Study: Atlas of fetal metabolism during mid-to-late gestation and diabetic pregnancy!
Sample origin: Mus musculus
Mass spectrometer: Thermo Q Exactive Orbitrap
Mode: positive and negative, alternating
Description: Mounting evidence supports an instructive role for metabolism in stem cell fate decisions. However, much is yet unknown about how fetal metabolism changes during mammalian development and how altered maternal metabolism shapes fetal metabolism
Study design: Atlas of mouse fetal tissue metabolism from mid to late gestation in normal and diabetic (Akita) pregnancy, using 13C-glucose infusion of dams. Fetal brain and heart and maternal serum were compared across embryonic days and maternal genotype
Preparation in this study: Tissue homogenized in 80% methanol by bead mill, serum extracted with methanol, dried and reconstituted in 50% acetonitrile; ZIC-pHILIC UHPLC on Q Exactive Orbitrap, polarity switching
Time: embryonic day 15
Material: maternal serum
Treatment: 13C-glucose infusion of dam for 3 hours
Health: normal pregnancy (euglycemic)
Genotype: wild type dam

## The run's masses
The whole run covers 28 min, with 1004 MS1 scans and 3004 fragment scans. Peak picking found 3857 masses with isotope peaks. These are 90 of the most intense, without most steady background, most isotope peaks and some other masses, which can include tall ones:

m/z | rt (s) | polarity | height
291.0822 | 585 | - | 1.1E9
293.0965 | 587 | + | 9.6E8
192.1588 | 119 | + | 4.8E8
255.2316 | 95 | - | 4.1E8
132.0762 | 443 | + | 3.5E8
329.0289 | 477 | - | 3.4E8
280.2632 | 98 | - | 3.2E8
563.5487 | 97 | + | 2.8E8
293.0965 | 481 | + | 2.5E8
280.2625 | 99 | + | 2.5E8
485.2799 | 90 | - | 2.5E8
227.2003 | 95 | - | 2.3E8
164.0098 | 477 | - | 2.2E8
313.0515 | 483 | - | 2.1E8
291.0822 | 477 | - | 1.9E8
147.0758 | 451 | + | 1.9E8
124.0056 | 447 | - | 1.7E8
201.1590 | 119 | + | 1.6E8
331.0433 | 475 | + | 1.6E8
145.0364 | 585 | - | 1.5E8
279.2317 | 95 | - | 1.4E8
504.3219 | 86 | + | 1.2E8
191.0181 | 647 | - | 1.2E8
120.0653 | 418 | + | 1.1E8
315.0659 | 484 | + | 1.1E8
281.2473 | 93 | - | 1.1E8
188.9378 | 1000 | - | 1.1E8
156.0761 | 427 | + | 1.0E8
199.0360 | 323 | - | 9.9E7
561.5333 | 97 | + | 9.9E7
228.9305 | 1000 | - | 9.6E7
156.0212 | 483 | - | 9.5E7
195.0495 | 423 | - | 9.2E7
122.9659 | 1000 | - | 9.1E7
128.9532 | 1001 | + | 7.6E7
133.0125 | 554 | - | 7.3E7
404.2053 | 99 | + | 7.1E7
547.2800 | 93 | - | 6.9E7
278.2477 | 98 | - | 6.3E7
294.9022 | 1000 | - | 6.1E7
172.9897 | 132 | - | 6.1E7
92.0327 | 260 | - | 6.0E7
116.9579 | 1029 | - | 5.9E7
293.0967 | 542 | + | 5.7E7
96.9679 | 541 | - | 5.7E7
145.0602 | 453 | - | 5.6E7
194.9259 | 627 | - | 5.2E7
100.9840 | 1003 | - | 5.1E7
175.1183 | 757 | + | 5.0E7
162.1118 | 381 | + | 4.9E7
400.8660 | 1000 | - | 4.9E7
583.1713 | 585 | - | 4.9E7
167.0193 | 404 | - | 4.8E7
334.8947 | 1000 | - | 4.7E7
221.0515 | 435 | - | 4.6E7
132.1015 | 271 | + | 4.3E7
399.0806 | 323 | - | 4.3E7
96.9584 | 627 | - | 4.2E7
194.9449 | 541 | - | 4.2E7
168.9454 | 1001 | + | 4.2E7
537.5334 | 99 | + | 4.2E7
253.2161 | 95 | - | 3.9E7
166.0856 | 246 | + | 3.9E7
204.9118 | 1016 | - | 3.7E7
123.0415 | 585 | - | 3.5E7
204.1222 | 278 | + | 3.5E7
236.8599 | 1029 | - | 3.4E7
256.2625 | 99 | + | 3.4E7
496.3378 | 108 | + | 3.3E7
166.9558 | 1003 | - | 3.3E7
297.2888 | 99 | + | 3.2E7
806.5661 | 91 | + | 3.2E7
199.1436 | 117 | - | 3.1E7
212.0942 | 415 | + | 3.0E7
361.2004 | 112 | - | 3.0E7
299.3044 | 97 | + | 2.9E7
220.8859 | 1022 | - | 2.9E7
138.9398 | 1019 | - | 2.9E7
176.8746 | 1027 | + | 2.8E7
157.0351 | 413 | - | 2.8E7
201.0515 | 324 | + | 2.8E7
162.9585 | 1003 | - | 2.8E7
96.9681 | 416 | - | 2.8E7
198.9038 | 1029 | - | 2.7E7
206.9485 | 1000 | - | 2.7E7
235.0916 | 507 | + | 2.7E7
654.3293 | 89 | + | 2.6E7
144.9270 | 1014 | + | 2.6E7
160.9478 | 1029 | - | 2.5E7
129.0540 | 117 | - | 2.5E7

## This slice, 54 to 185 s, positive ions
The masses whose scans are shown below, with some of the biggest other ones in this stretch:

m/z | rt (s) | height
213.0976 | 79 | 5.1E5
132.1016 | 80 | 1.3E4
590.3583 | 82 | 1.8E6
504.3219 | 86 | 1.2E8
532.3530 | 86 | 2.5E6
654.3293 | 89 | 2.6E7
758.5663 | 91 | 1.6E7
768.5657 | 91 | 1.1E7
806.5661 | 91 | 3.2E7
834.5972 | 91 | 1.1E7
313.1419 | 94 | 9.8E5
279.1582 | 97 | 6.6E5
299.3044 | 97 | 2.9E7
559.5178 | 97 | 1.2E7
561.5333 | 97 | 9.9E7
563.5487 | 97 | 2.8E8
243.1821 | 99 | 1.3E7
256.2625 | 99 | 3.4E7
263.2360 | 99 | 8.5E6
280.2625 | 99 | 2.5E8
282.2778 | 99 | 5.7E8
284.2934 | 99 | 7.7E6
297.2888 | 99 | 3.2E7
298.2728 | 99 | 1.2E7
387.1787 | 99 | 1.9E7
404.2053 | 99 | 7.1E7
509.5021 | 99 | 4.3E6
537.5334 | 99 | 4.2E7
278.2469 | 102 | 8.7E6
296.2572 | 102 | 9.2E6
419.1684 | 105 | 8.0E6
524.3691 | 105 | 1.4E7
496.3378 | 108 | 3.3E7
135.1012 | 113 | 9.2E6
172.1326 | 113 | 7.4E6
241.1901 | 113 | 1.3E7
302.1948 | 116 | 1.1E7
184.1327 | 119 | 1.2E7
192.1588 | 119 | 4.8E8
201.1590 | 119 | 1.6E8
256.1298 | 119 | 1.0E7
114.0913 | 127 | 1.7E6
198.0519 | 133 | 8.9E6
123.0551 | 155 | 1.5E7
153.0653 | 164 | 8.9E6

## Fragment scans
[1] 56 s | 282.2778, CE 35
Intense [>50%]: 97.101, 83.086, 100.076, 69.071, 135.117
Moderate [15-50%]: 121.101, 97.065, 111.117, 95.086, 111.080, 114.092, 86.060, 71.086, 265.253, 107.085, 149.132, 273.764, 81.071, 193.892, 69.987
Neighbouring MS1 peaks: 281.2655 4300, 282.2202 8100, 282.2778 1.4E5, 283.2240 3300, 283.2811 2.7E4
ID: Likely formula C18H35NO ([M+H]+, ion C18H36NO+). Estimated probability 0.74. Class: Fatty Acyls.
Peak assignments: m/z 265.253 C18H33O+ loss of NH3 | m/z 149.132 C11H17+ | m/z 135.117 C10H15+ | m/z 121.101 C9H13+ | m/z 114.092 C6H12NO+ | m/z 111.117 C8H15+ | m/z 111.080 C7H11O+ | m/z 107.085 C8H11+ | m/z 100.076 C5H10NO+ | m/z 97.101 C7H13+ | m/z 97.065 C6H9O+ | m/z 95.086 C7H11+ | m/z 86.060 C4H8NO+ | m/z 83.086 C6H11+ | m/z 81.071 C6H9+ | m/z 71.086 C5H11+ | m/z 69.071 C5H9+

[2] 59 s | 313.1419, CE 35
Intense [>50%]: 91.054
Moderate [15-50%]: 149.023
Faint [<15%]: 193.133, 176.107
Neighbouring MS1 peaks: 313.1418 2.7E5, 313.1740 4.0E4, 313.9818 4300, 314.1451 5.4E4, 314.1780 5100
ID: Likely Benzyl butyl phthalate, CCCCOC(=O)c1ccccc1C(=O)OCc1ccccc1 or a close isomer (C19H20O4, [M+H]+). Estimated probability 0.86. Class: Benzene and substituted derivatives.
Peak assignments: m/z 149.023 C8H5O3+ | m/z 91.054 C7H7+

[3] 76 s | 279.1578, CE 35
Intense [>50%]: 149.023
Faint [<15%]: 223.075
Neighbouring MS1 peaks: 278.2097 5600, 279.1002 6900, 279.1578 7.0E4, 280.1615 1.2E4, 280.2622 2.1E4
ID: Likely formula C16H22O4 ([M+H]+, ion C16H23O4+). Estimated probability 0.98. Class: Benzene and substituted derivatives.
Peak assignments: m/z 149.023 C8H5O3+

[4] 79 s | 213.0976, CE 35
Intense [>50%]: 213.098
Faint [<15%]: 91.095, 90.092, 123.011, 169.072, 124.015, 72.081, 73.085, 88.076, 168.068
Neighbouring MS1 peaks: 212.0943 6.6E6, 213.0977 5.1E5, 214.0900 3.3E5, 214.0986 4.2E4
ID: Composition C7H18NO4S+; not identified further. Estimated probability 0.98. Class: Organic sulfonic acids and derivatives. What was isolated is the M+1 isotope of that ion.

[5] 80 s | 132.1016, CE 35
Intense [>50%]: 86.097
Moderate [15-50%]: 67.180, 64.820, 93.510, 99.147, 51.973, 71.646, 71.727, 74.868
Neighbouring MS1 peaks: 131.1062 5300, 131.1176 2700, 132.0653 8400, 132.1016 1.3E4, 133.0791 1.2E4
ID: Composition C6H14NO2+; not identified further. This scan alone may not settle the call. Some main peaks are unassigned, so the spectrum may be mixed.

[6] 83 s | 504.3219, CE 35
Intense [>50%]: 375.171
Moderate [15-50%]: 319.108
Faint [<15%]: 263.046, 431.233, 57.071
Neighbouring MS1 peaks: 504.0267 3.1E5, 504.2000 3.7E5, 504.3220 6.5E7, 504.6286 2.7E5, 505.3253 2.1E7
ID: [M+NH4]+ of C29H43O4P; best candidate, uncertain: CC(C)(C)c1cc2c(c(C(C)(C)C)c1)OP(=O)(O)Oc1c(cc(C(C)(C)C)cc1C(C)(C)C)C2. Estimated probability 0.62.
Peak assignments: m/z 431.233 C25H36O4P+ loss of C4H11N | m/z 375.171 C21H28O4P+ | m/z 319.108 C17H20O4P+ | m/z 263.046 C13H12O4P+
Ranked candidates for C29H43O4P [M+NH4]+: CC(C)(C)c1cc2c(c(C(C)(C)C)c1)OP(=O)(O)Oc1c(cc(C(C)(C)C)cc1C(C)(C)C)C2, p=0.62 | none of these, p=0.38

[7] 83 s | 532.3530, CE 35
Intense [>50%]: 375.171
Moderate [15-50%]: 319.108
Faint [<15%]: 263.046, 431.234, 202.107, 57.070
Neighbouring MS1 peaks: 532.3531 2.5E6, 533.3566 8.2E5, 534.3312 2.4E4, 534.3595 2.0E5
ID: Ranked ion formulas (unconfirmed): C31H51NO4P+, score 0.81. The first would be C31H50NO4P as [M+H]+. Assuming C31H51NO4P+: peaks explained: 431.234 C25H36O4P+, 375.171 C21H28O4P+, 319.108 C17H20O4P+, 263.046 C13H12O4P+. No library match.

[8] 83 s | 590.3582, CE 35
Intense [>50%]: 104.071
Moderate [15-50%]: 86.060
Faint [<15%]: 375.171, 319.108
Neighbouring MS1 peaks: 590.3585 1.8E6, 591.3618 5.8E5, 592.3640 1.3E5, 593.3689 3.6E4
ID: Small ions: 104.071 C4H10NO2+, 86.060 C4H8NO+. No confident formula. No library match.

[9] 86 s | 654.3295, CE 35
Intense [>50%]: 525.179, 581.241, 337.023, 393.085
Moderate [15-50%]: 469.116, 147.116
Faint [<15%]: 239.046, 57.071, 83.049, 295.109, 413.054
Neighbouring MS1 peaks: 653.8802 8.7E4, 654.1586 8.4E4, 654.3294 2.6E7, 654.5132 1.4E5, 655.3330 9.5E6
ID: Likely CC(C)(C)c1ccc(OP2(=O)OCC3(CO2)COP(=O)(Oc2ccc(C(C)(C)C)cc2C(C)(C)C)OC3)c(C(C)(C)C)c1 (C33H50O8P2, [M+NH4]+). Estimated probability 0.72. Class: Organic phosphoric acids and derivatives.
Peak assignments: m/z 581.241 C29H43O8P2+ loss of C4H11N | m/z 525.179 C25H35O8P2+ | m/z 469.116 C21H27O8P2+ | m/z 393.085 C15H23O8P2+ | m/z 337.023 C11H15O8P2+ | m/z 295.109 C15H20O4P+ | m/z 239.046 C11H12O4P+ | m/z 147.116 C11H15+ | m/z 83.049 C5H7O+ | m/z 57.071 C4H9+
Ranked candidates for C33H50O8P2 [M+NH4]+: CC(C)(C)c1ccc(OP2(=O)OCC3(CO2)COP(=O)(Oc2ccc(C(C)(C)C)cc2C(C)(C)C)OC3)c(C(C)(C)C)c1, p=0.72 | none of these, p=0.28

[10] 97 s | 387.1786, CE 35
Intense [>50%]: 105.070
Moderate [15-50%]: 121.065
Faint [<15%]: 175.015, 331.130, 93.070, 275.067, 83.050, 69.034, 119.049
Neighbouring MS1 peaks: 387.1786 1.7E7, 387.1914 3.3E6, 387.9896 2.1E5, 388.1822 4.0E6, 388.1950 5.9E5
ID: Likely formula C22H26O6 ([M+H]+, ion C22H27O6+). Estimated probability 0.76.
Peak assignments: m/z 121.065 C8H9O+ | m/z 105.070 C8H9+ | m/z 93.070 C7H9+
Ranked candidates for C22H26O6 [M+H]+: Cc1ccc(C2OC3COC(c4ccc(C)cc4)OC3C(C(O)CO)O2)cc1, p=0.51 | Cc1ccc(C2OCC(C(O)C(O)C3COC(c4ccc(C)cc4)O3)O2)cc1, p=0.05 | none of these, p=0.44

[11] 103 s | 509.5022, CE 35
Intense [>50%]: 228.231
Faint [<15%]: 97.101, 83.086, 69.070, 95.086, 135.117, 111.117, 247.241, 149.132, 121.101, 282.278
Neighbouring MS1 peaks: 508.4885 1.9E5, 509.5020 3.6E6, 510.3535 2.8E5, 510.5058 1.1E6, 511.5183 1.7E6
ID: Best ion formula, uncertain: C32H65N2O2+. Estimated probability 0.69. Class: Fatty Acyls.
Peak assignments: m/z 228.231 C14H30NO+ | m/z 97.101 C7H13+ | m/z 83.086 C6H11+ | m/z 69.070 C5H9+

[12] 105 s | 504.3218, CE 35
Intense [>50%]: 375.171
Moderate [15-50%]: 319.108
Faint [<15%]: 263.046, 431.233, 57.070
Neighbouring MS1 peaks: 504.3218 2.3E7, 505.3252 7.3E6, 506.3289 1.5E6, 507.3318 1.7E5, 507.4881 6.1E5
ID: [M+NH4]+ of C29H43O4P; best candidate, uncertain: CC(C)(C)c1cc2c(c(C(C)(C)C)c1)OP(=O)(O)Oc1c(cc(C(C)(C)C)cc1C(C)(C)C)C2. Estimated probability 0.62.
Peak assignments: m/z 431.233 C25H36O4P+ loss of C4H11N | m/z 375.171 C21H28O4P+ | m/z 319.108 C17H20O4P+ | m/z 263.046 C13H12O4P+
Ranked candidates for C29H43O4P [M+NH4]+: CC(C)(C)c1cc2c(c(C(C)(C)C)c1)OP(=O)(O)Oc1c(cc(C(C)(C)C)cc1C(C)(C)C)C2, p=0.62 | none of these, p=0.38

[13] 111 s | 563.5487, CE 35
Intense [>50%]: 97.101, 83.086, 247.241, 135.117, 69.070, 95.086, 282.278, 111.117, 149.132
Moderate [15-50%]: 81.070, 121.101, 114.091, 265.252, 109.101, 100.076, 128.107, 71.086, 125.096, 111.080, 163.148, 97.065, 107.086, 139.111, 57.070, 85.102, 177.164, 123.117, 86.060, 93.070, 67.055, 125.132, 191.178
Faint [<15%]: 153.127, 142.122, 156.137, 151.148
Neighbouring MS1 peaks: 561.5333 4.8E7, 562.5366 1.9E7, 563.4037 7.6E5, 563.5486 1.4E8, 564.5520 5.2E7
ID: This mass peaks at the same time as that of scan 1, and together they fit one molecule, C18H35NO, as [M+H]+ there and [2M+H]+ here. So this ion is probably C36H71N2O2+.
Peak assignments: m/z 282.278 C18H36NO+ | m/z 265.252 C18H33O+ | m/z 247.241 C18H31+ | m/z 191.178 C14H23+ | m/z 177.164 C13H21+ | m/z 163.148 C12H19+ | m/z 156.137 C9H18NO+ | m/z 153.127 C10H17O+ | m/z 151.148 C11H19+ | m/z 149.132 C11H17+ | m/z 142.122 C8H16NO+ | m/z 139.111 C9H15O+ | m/z 135.117 C10H15+ | m/z 128.107 C7H14NO+ | m/z 125.132 C9H17+ | m/z 125.096 C8H13O+ | m/z 123.117 C9H15+ | m/z 121.101 C9H13+ | m/z 114.091 C6H12NO+ | m/z 111.117 C8H15+ | m/z 111.080 C7H11O+ | m/z 109.101 C8H13+ | m/z 107.086 C8H11+ | m/z 100.076 C5H10NO+ | m/z 97.101 C7H13+ | m/z 97.065 C6H9O+ | m/z 95.086 C7H11+ | m/z 93.070 C7H9+ | m/z 86.060 C4H8NO+ | m/z 85.102 C6H13+ | m/z 83.086 C6H11+ | m/z 81.070 C6H9+ | m/z 71.086 C5H11+ | m/z 69.070 C5H9+ | m/z 67.055 C5H7+ | m/z 57.070 C4H9+

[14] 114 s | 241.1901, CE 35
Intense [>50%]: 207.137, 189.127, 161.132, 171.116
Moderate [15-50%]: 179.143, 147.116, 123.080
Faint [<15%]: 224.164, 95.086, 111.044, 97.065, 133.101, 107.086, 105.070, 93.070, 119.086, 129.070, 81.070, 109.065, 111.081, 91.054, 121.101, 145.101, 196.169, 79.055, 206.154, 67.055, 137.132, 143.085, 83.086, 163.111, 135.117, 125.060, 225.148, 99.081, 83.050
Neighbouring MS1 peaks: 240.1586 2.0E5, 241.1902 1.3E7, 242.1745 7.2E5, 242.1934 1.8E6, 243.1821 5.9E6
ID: Best ion formula, uncertain: C13H25N2O2+. This spectrum alone may not be enough to confirm it. Estimated probability 0.67.
Peak assignments: m/z 224.164 C13H22NO2+ loss of NH3 | m/z 206.154 C13H20NO+ loss of H2O + NH3 | m/z 196.169 C12H22NO+ loss of CH3NO | m/z 179.143 C12H19O+ loss of CH6N2O | m/z 163.111 C11H15O+ | m/z 161.132 C12H17+ | m/z 147.116 C11H15+ | m/z 145.101 C11H13+ | m/z 137.132 C10H17+ | m/z 133.101 C10H13+ | m/z 129.070 C10H9+ | m/z 123.080 C8H11O+ | m/z 121.101 C9H13+ | m/z 119.086 C9H11+ | m/z 111.081 C7H11O+ | m/z 111.044 C6H7O2+ | m/z 109.065 C7H9O+ | m/z 107.086 C8H11+ | m/z 105.070 C8H9+ | m/z 97.065 C6H9O+ | m/z 95.086 C7H11+ | m/z 93.070 C7H9+ | m/z 91.054 C7H7+ | m/z 83.086 C6H11+ | m/z 81.070 C6H9+ | m/z 79.055 C6H7+ | m/z 67.055 C5H7+

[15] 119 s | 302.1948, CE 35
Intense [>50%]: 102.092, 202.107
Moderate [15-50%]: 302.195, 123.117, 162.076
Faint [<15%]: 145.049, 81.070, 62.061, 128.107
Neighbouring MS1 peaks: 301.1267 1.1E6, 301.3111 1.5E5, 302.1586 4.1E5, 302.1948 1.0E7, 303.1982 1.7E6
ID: Tentatively CC1(C)CC(OC(=O)CCC(=O)O)CC(C)(C)N1CCO or a related isomer (C15H27NO5, [M+H]+). Estimated probability 0.51.
Peak assignments: m/z 302.195 C15H28NO5+ (precursor) | m/z 202.107 C9H16NO4+ | m/z 162.076 C6H12NO4+ | m/z 145.049 C6H9O4+ | m/z 123.117 C9H15+ | m/z 102.092 C5H12NO+ | m/z 81.070 C6H9+ | m/z 62.061 C2H8NO+

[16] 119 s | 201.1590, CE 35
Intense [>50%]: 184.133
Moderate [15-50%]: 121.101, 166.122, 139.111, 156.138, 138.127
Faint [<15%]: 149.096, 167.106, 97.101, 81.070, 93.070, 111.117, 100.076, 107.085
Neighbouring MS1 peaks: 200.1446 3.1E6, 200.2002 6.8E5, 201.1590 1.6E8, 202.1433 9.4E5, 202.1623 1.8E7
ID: [M+H]+ of C10H20N2O2; best candidate, uncertain: decanediamide, NC(=O)CCCCCCCCC(N)=O. Estimated probability 0.63. Class: Fatty Acyls.
Peak assignments: m/z 184.133 C10H18NO2+ loss of NH3 | m/z 166.122 C10H16NO+ loss of H2O + NH3 | m/z 156.138 C9H18NO+ loss of CH3NO | m/z 139.111 C9H15O+ loss of CH6N2O | m/z 138.127 C9H16N+ loss of CH5NO2 | m/z 121.101 C9H13+ | m/z 111.117 C8H15+ loss of C2H6N2O2 | m/z 97.101 C7H13+ | m/z 93.070 C7H9+ | m/z 81.070 C6H9+
Ranked candidates for C10H20N2O2 [M+H]+: decanediamide, NC(=O)CCCCCCCCC(N)=O, p=0.63 | 2-methylnonanediamide, CC(CCCCCCC(N)=O)C(N)=O, p=0.03 | none of these, p=0.34

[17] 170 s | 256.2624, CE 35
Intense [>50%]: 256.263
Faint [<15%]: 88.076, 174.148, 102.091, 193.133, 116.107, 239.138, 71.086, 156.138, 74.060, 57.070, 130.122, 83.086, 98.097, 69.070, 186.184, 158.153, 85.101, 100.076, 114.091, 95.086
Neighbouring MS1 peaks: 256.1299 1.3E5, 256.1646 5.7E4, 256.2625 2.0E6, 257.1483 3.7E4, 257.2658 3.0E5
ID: Likely Palmitamide, CCCCCCCCCCCCCCCC(N)=O or a close isomer (C16H33NO, [M+H]+). Estimated probability 0.88. Class: Fatty Acyls.
Peak assignments: m/z 256.263 C16H34NO+ (precursor) | m/z 186.184 C11H24NO+ loss of C5H10 | m/z 158.153 C9H20NO+ loss of C7H14 | m/z 156.138 C9H18NO+ | m/z 130.122 C7H16NO+ | m/z 116.107 C6H14NO+ | m/z 114.091 C6H12NO+ | m/z 102.091 C5H12NO+ | m/z 100.076 C5H10NO+ | m/z 98.097 C6H12N+ | m/z 95.086 C7H11+ | m/z 88.076 C4H10NO+ | m/z 85.101 C6H13+ | m/z 83.086 C6H11+ | m/z 74.060 C3H8NO+ | m/z 71.086 C5H11+ | m/z 69.070 C5H9+ | m/z 57.070 C4H9+

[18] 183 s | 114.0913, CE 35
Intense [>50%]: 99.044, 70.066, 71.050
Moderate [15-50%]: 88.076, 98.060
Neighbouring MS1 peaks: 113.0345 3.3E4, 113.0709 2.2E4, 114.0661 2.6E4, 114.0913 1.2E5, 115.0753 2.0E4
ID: Composition C6H12NO+; not identified further. Estimated probability 0.96.
Peak assignments: m/z 98.060 C5H8NO+ loss of CH4 | m/z 88.076 C4H10NO+ loss of C2H2 | m/z 71.050 C4H7O+ loss of C2H5N | m/z 70.066 C4H8N+ loss of C2H4O

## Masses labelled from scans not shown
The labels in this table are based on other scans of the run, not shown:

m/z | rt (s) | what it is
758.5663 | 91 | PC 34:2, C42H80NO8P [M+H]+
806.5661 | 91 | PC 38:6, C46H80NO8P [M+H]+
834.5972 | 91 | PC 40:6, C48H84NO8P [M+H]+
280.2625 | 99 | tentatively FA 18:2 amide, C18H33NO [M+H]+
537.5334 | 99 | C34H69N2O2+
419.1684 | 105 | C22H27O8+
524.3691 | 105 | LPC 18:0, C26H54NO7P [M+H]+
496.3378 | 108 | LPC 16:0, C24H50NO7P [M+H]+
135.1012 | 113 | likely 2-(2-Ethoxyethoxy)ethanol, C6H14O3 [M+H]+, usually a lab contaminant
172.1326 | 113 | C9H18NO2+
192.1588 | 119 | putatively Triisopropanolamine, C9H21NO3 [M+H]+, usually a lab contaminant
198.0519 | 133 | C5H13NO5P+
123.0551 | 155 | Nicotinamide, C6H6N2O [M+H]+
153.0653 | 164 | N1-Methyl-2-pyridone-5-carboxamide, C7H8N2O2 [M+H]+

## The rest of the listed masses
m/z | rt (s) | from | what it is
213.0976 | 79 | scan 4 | perhaps an isotope peak of C7H18NO4S+
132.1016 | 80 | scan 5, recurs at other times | probably C6H14NO2+ (the spectrum may be mixed) (perhaps background, or a peak's tail)
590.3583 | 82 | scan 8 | unknown
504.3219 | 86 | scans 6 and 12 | tentatively CC(C)(C)c1cc2c(c(C(C)(C)C)c1)OP(=O)(O)Oc1c(cc(C(C)(C)C)cc1C(C)(C)C)C2, C29H43O4P [M+NH4]+, usually a lab contaminant
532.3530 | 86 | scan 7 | unknown
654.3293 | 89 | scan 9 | likely CC(C)(C)c1ccc(OP2(=O)OCC3(CO2)COP(=O)(Oc2ccc(C(C)(C)C)cc2C(C)(C)C)OC3)c(C(C)(C)C)c1, C33H50O8P2 [M+NH4]+, usually a lab contaminant
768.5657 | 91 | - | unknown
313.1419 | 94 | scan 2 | likely Benzyl butyl phthalate or an isomer, C19H20O4 [M+H]+, usually a lab contaminant
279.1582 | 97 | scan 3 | probably C16H22O4 [M+H]+
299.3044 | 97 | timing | probably [M+NH4]+ of the molecule that gives 282.2778 (C18H35NO)
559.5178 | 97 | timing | probably [2M+H]+ of the molecule that gives 280.2625 (tentatively FA 18:2 amide)
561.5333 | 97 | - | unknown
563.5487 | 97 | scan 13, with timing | probably [2M+H]+ of the molecule that gives 282.2778 (C18H35NO)
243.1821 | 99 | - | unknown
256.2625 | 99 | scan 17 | likely Palmitamide or an isomer, C16H33NO [M+H]+, usually a lab contaminant
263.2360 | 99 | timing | probably [M+H-NH3]+ of the molecule that gives 280.2625 (tentatively FA 18:2 amide)
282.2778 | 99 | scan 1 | probably C18H35NO [M+H]+
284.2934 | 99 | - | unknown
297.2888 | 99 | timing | probably [M+NH4]+ of the molecule that gives 280.2625 (tentatively FA 18:2 amide)
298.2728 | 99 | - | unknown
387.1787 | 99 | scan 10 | probably C22H26O6 [M+H]+
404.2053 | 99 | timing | probably [M+NH4]+ of the molecule that gives 387.1787 (C22H26O6)
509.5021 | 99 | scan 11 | tentatively C32H65N2O2+
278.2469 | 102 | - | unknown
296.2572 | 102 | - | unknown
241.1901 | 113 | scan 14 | tentatively C13H25N2O2+
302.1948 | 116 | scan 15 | tentatively CC1(C)CC(OC(=O)CCC(=O)O)CC(C)(C)N1CCO or an isomer, C15H27NO5 [M+H]+, usually a lab contaminant
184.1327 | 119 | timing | probably [M+H-NH3]+ of the molecule that gives 201.1590 (tentatively decanediamide)
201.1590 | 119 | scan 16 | tentatively decanediamide, C10H20N2O2 [M+H]+
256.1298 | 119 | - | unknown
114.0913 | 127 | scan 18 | C6H12NO+

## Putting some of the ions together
- At 99 s, 4 masses probably come from one molecule, tentatively FA 18:2 amide (C18H33NO): 280.2625 [M+H]+, 297.2888 [M+NH4]+, 559.5178 [2M+H]+ and 263.2360 [M+H-NH3]+.
- At 99 s, 3 masses probably come from one molecule, C18H35NO: 282.2778 [M+H]+, 299.3044 [M+NH4]+ and 563.5487 [2M+H]+.
- At 99 s, 2 masses probably come from one molecule, C22H26O6: 387.1787 [M+H]+ and 404.2053 [M+NH4]+.
- At 119 s, 2 masses probably come from one molecule, tentatively decanediamide (C10H20N2O2): 201.1590 [M+H]+ and 184.1327 [M+H-NH3]+.